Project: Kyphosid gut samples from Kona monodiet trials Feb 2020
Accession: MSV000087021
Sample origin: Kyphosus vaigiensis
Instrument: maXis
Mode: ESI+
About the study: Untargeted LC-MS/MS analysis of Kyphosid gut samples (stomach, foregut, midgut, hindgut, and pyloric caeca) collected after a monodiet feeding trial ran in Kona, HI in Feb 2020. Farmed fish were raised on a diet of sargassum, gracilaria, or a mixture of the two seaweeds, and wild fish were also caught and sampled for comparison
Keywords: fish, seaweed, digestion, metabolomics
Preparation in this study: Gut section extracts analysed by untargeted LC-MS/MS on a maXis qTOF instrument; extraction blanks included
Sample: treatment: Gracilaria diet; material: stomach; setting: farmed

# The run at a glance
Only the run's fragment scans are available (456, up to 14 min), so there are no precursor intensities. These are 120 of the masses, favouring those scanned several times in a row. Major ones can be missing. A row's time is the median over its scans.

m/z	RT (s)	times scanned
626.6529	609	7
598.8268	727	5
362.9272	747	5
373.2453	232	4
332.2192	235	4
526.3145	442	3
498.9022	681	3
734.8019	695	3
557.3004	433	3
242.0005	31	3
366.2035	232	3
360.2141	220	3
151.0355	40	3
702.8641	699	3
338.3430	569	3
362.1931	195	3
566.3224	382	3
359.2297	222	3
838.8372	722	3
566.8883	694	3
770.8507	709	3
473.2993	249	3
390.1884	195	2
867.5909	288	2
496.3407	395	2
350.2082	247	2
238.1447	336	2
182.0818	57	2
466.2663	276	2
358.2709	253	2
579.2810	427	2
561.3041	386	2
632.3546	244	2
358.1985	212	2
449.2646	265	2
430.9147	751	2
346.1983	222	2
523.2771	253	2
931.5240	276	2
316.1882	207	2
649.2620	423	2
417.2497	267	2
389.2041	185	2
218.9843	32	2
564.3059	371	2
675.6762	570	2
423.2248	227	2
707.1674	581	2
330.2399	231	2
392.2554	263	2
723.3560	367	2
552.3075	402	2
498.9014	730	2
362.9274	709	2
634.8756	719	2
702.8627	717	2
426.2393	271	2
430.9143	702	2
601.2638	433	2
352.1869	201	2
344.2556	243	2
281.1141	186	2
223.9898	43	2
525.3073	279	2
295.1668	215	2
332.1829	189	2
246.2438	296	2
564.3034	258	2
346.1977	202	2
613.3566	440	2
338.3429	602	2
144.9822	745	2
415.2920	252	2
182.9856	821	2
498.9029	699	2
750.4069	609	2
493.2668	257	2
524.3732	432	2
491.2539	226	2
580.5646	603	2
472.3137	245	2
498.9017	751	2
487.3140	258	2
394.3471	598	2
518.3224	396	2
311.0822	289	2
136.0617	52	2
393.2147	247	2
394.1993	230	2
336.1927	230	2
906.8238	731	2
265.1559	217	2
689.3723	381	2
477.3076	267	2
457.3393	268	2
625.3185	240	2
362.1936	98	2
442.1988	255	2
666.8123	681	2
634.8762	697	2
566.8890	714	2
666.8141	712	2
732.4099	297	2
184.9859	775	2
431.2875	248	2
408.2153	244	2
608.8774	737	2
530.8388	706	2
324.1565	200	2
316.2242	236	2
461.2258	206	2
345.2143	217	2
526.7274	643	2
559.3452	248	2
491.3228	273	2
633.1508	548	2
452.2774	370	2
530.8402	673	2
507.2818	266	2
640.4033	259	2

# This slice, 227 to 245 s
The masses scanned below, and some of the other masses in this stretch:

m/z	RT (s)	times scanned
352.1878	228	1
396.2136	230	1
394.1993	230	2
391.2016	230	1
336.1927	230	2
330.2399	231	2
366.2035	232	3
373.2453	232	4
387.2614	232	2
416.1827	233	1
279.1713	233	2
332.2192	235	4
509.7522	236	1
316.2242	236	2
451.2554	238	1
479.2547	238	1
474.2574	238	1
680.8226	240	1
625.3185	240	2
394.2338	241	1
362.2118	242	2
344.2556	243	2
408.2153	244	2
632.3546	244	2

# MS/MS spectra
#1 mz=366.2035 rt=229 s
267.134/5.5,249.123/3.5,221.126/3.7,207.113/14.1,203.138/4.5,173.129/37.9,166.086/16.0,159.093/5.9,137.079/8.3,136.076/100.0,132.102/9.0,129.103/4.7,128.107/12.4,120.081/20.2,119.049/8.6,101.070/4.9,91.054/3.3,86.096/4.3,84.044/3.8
Peaks explained: 207.113 C11H15N2O2+, 173.129 C8H17N2O2+, 166.086 C9H12NO2+, 136.076 C8H10NO+, 132.102 C6H14NO2+, 128.107 C7H14NO+. C18H28N3O5+; most likely C18H27N3O5 as [M+H]+. No structure assigned. (p = 0.96).
Possible structures for C18H27N3O5 [M+H]+ (probability):
Ala-Tyr-Leu, CC(C)CC(NC(=O)C(Cc1ccc(O)cc1)NC(=O)C(C)N)C(=O)O 0.05
Ala-Tyr-Ile, CCC(C)C(NC(=O)C(Cc1ccc(O)cc1)NC(=O)C(C)N)C(=O)O 0.04
Tyr-Ala-Leu, CC(C)CC(NC(=O)C(C)NC(=O)C(N)Cc1ccc(O)cc1)C(=O)O 0.04
other 0.87

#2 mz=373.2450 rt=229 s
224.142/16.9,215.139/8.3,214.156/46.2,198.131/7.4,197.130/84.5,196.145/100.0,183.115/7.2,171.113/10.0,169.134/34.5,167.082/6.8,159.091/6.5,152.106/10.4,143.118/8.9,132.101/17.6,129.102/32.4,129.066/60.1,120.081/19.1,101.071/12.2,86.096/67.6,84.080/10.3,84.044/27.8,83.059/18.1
C17H33N4O5+; most likely C17H32N4O5 as [M+H]+. No structure assigned. (p = 0.96).
Possible structures for C17H32N4O5 [M+H]+ (probability):
Gln-Ile-Leu, CCC(C)C(NC(=O)C(N)CCC(N)=O)C(=O)NC(CC(C)C)C(=O)O 0.13
Gln-Leu-Leu, CC(C)CC(NC(=O)C(CC(C)C)NC(=O)C(N)CCC(N)=O)C(=O)O 0.12
Gln-Leu-Ile, CCC(C)C(NC(=O)C(CC(C)C)NC(=O)C(N)CCC(N)=O)C(=O)O 0.08
Gln-Ile-Ile, CCC(C)C(NC(=O)C(NC(=O)C(N)CCC(N)=O)C(C)CC)C(=O)O 0.06
other 0.61

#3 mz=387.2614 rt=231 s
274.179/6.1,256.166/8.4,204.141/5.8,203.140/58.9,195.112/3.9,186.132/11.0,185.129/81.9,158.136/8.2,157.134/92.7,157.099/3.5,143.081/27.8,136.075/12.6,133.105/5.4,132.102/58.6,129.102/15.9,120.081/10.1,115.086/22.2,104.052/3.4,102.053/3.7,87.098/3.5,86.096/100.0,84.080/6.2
Fragments: 157.134 C8H17N2O+, 86.096 C5H12N+. C18H35N4O5+; most likely C18H34N4O5 as [M+H]+. No structure assigned. (p = 0.94). Likely class: Polypeptides.
Possible structures for C18H34N4O5 [M+H]+ (probability):
CCC(C)C(N)C(=O)NC(C)C(=O)NC(C)C(=O)NC(C(=O)O)C(C)CC 0.05
CC(C)CC(N)C(=O)NC(C)C(=O)NC(C)C(=O)NC(CC(C)C)C(=O)O (in silico) 0.04
CC(C)CC(NC(=O)C(C)NC(=O)C(CC(C)C)NC(=O)C(C)N)C(=O)O 0.04
other 0.87

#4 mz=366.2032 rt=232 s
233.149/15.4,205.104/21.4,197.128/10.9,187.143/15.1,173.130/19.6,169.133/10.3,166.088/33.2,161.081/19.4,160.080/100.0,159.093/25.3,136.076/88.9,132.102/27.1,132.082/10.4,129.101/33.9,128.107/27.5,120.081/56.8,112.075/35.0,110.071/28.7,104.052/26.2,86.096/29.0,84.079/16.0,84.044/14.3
Assigned product ions: 136.076 C8H10NO+, 132.102 C6H14NO2+, 128.107 C7H14NO+, 112.075 C6H10NO+, 110.071 C5H8N3+, 86.096 C5H12N+. Best ion formula, uncertain: C18H28N3O5+. (p = 0.54)

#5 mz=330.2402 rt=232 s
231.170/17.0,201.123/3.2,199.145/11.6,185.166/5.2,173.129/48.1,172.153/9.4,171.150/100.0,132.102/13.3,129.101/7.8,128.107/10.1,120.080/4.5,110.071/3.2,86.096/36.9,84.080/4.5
Assigned ions: 173.129 C8H17N2O2+, 171.150 C9H19N2O+, 86.096 C5H12N+. C16H32N3O4+; most likely C16H31N3O4 as [M+H]+. No structure assigned. (p = 0.91).
Possible structures for C16H31N3O4 [M+H]+ (probability):
Val-Val-Ile, CCC(C)C(NC(=O)C(NC(=O)C(N)C(C)C)C(C)C)C(=O)O 0.24
Val-Val-Leu, CC(C)CC(NC(=O)C(NC(=O)C(N)C(C)C)C(C)C)C(=O)O 0.16
other 0.60

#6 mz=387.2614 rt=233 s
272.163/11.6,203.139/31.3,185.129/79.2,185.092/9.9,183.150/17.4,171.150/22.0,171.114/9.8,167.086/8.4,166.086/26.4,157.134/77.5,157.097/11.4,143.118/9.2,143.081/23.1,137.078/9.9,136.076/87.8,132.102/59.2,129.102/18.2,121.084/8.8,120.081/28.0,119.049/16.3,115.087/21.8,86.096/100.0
C18H35N4O5+; most likely C18H34N4O5 as [M+H]+. No structure assigned. A better scan would help confirm this. (p = 0.72)

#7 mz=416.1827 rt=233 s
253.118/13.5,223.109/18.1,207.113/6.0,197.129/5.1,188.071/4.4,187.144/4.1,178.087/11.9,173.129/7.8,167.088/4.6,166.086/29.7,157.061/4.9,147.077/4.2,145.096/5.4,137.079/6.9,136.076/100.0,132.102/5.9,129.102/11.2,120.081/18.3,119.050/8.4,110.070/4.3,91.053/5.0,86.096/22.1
Assigned product ions: 253.118 C12H17N2O4+, 166.086 C9H12NO2+, 136.076 C8H10NO+, 86.096 C5H12N+. Tentatively Tyr-Ser-Phe, NC(Cc1ccc(O)cc1)C(=O)NC(CO)C(=O)NC(Cc1ccccc1)C(=O)O or a related isomer (C21H25N3O6, [M+H]+). (p = 0.69)

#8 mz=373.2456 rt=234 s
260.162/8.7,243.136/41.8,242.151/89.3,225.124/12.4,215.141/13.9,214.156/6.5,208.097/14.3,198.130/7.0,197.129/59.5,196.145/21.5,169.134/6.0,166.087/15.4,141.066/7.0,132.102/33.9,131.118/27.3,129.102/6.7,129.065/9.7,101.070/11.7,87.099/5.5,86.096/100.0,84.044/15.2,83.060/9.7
Peaks explained: 242.151 C11H20N3O3+, 197.129 C10H17N2O2+, 196.145 C10H18N3O+, 132.102 C6H14NO2+, 131.118 C6H15N2O+, 86.096 C5H12N+. Tentatively Gln-Leu-Ile, CCC(C)C(NC(=O)C(CC(C)C)NC(=O)C(N)CCC(N)=O)C(=O)O or a related isomer (C17H32N4O5, [M+H]+). (p = 0.51)

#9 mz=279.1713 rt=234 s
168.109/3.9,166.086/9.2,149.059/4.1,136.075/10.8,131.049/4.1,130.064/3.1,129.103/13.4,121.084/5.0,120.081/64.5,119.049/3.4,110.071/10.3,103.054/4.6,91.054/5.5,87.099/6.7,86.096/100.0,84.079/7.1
Characteristic ions: 86.096 leucine/isoleucine immonium. Formula C15H22N2O3, ion [M+H]+. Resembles H-Leu-Phe-OH (CC(C)CC(N)C(=O)NC(Cc1ccccc1)C(=O)O) but not peak for peak; possibly an isomer.

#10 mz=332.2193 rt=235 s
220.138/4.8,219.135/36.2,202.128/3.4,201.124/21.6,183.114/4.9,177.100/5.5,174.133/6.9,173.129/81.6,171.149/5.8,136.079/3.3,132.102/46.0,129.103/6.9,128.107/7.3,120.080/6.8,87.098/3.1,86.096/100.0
Fragments: 201.124 C9H17N2O3+, 173.129 C8H17N2O2+, 171.149 C9H19N2O+, 132.102 C6H14NO2+, 128.107 C7H14NO+, 86.096 C5H12N+. C15H30N3O5+; most likely C15H29N3O5 as [M+H]+. No structure assigned. (p = 0.96).
Possible structures for C15H29N3O5 [M+H]+ (probability):
Ile-Ser-Ile, CCC(C)C(N)C(=O)NC(CO)C(=O)NC(C(=O)O)C(C)CC 0.11
Leu-Ser-Leu, CC(C)CC(N)C(=O)NC(CO)C(=O)NC(CC(C)C)C(=O)O 0.06
Ile-Ser-Leu, CCC(C)C(N)C(=O)NC(CO)C(=O)NC(CC(C)C)C(=O)O 0.04
Leu-Ser-Ile, CCC(C)C(NC(=O)C(CO)NC(=O)C(N)CC(C)C)C(=O)O 0.04
other 0.75

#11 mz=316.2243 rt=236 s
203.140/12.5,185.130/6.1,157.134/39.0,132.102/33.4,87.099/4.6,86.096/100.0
Fragments: 157.134 C8H17N2O+, 132.102 C6H14NO2+, 86.096 C5H12N+. C15H30N3O4+; most likely C15H29N3O4 as [M+H]+. No structure assigned. (p = 0.99).
Possible structures for C15H29N3O4 [M+H]+ (probability):
Leu-Ala-Leu, CC(C)CC(N)C(=O)NC(C)C(=O)NC(CC(C)C)C(=O)O 0.13
other 0.87

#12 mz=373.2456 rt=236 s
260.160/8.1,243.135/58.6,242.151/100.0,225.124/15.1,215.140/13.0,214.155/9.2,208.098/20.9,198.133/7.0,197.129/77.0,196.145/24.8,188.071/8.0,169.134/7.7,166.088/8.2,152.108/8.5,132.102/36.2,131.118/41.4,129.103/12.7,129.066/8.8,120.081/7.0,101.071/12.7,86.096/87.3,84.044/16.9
Peaks explained: 197.129 C10H17N2O2+, 86.096 C5H12N+. Tentatively Gln-Leu-Ile, CCC(C)C(NC(=O)C(CC(C)C)NC(=O)C(N)CCC(N)=O)C(=O)O or a related isomer (C17H32N4O5, [M+H]+). (p = 0.51)

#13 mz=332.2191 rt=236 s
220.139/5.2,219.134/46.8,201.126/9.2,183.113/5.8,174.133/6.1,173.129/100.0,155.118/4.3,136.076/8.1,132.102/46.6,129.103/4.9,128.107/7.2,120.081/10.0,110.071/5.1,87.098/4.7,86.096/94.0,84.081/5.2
Fragments: 219.134 C9H19N2O4+, 173.129 C8H17N2O2+, 86.096 C5H12N+. C15H30N3O5+; most likely C15H29N3O5 as [M+H]+. No structure assigned. (p = 0.96).
Possible structures for C15H29N3O5 [M+H]+ (probability):
Ile-Ser-Ile, CCC(C)C(N)C(=O)NC(CO)C(=O)NC(C(=O)O)C(C)CC 0.11
Leu-Ser-Leu, CC(C)CC(N)C(=O)NC(CO)C(=O)NC(CC(C)C)C(=O)O 0.06
Ile-Ser-Leu, CCC(C)C(N)C(=O)NC(CO)C(=O)NC(CC(C)C)C(=O)O 0.04
Leu-Ser-Ile, CCC(C)C(NC(=O)C(CO)NC(=O)C(N)CC(C)C)C(=O)O 0.04
other 0.75

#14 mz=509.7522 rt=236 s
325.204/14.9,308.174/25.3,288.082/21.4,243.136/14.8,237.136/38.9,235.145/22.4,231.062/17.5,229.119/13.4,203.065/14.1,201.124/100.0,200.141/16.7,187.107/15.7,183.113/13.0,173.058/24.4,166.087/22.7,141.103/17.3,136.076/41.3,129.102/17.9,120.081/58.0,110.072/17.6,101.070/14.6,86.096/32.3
Small ions: 141.103 C7H13N2O+, 101.070 C4H9N2O+, 86.096 C5H12N+. Formula: undetermined. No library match.

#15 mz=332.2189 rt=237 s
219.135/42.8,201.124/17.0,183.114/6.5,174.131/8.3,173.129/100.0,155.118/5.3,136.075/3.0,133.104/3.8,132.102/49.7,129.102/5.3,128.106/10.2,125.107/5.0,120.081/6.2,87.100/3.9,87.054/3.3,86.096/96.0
Fragment formulas: 173.129 C8H17N2O2+, 132.102 C6H14NO2+, 86.096 C5H12N+. C15H30N3O5+; most likely C15H29N3O5 as [M+H]+. No structure assigned. (p = 0.97).
Possible structures for C15H29N3O5 [M+H]+ (probability):
Ile-Ser-Ile, CCC(C)C(N)C(=O)NC(CO)C(=O)NC(C(=O)O)C(C)CC 0.11
Leu-Ser-Leu, CC(C)CC(N)C(=O)NC(CO)C(=O)NC(CC(C)C)C(=O)O 0.06
Ile-Ser-Leu, CCC(C)C(N)C(=O)NC(CO)C(=O)NC(CC(C)C)C(=O)O 0.04
Leu-Ser-Ile, CCC(C)C(NC(=O)C(CO)NC(=O)C(N)CC(C)C)C(=O)O 0.04
other 0.75

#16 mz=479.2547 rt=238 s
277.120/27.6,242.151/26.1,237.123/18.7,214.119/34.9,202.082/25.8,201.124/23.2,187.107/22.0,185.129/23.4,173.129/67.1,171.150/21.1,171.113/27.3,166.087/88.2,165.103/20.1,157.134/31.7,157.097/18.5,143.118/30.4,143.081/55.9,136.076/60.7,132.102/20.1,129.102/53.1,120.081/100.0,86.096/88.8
Small ions: 157.134 C8H17N2O+, 136.076 C8H10NO+, 132.102 C6H14NO2+, 86.096 C5H12N+. Candidate ion formulas, none certain: C28H35N2O5+, score 0.26. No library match.

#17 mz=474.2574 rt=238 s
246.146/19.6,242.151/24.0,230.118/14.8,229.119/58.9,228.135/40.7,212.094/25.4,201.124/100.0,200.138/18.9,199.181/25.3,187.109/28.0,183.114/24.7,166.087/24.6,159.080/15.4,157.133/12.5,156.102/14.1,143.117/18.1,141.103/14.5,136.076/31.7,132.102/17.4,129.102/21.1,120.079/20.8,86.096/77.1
Best ion formula, uncertain: C20H36N5O8+. (p = 0.89)

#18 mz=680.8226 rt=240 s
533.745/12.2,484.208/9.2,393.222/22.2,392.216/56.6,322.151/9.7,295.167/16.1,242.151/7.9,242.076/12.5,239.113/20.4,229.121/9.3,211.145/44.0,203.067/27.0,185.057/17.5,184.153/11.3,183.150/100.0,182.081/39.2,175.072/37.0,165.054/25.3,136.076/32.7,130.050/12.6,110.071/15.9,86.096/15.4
Small ions: 136.076 C8H10NO+, 130.050 C5H8NO3+, 86.096 C5H12N+. Formula: undetermined. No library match.

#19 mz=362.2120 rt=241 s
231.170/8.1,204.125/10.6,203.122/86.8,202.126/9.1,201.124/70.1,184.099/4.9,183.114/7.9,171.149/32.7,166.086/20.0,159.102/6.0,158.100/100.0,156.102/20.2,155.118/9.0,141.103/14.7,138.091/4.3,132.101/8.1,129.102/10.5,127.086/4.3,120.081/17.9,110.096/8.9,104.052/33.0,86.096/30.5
Assigned ions: 203.122 C9H19N2OS+, 158.100 C8H16NS+. C16H32N3O4S+; most likely C16H31N3O4S as [M+H]+. No structure assigned. (p = 0.89)

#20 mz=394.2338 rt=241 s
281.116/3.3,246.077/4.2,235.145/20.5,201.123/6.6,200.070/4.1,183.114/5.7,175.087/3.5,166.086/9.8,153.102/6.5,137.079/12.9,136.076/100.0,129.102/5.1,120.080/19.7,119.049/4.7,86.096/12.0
Assigned ions: 235.145 C13H19N2O2+, 166.086 C9H12NO2+, 136.076 C8H10NO+, 86.096 C5H12N+. C20H32N3O5+; most likely C20H31N3O5 as [M+H]+. No structure assigned. (p = 0.93).
Possible structures for C20H31N3O5 [M+H]+ (probability):
Tyr-Val-Ile, CCC(C)C(NC(=O)C(NC(=O)C(N)Cc1ccc(O)cc1)C(C)C)C(=O)O 0.08
Tyr-Val-Leu, CC(C)CC(NC(=O)C(NC(=O)C(N)Cc1ccc(O)cc1)C(C)C)C(=O)O 0.07
other 0.85

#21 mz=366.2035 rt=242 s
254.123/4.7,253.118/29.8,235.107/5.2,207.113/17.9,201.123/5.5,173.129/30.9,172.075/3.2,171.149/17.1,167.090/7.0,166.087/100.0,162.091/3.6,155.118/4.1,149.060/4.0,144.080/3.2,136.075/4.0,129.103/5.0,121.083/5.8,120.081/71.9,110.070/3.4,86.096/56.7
Fragments: 166.087 C9H12NO2+, 86.096 C5H12N+. C18H28N3O5+; most likely C18H27N3O5 as [M+H]+. No structure assigned. (p = 0.99). Likely class: Polypeptides.
Possible structures for C18H27N3O5 [M+H]+ (probability):
Leu-Ser-Phe, CC(C)CC(N)C(=O)NC(CO)C(=O)NC(Cc1ccccc1)C(=O)O 0.21
Ile-Ser-Phe, CCC(C)C(N)C(=O)NC(CO)C(=O)NC(Cc1ccccc1)C(=O)O 0.09
other 0.70

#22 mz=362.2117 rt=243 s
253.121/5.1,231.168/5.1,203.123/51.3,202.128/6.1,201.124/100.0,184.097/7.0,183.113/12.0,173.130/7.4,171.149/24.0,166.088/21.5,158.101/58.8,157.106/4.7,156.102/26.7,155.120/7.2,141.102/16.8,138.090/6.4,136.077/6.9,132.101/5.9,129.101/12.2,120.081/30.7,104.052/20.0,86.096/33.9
Fragment formulas: 201.124 C9H17N2O3+, 158.101 C8H16NS+, 156.102 C8H14NO2+, 86.096 C5H12N+. C16H32N3O4S+; most likely C16H31N3O4S as [M+H]+. No structure assigned. (p = 0.89)

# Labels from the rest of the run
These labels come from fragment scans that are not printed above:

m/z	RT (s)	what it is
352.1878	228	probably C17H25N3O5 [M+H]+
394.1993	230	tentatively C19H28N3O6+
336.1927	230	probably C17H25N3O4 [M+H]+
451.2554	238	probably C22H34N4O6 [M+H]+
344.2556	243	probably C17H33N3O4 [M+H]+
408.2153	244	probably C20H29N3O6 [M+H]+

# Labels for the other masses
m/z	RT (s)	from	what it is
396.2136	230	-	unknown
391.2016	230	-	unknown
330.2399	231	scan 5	probably C16H31N3O4 [M+H]+
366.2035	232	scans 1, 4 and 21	probably C18H27N3O5 [M+H]+
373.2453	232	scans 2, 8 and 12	tentatively Gln-Leu-Ile or an isomer, C17H32N4O5 [M+H]+
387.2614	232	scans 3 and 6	probably C18H34N4O5 [M+H]+
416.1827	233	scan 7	tentatively Tyr-Ser-Phe or an isomer, C21H25N3O6 [M+H]+
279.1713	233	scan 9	tentatively H-Leu-Phe-OH or an isomer, C15H22N2O3 [M+H]+
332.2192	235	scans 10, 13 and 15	probably C15H29N3O5 [M+H]+
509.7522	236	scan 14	unknown
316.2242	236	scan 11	probably C15H29N3O4 [M+H]+
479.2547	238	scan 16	unknown
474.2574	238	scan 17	tentatively C20H36N5O8+
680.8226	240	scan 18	unknown
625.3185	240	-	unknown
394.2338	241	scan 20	probably C20H31N3O5 [M+H]+
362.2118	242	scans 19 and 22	probably C16H31N3O4S [M+H]+
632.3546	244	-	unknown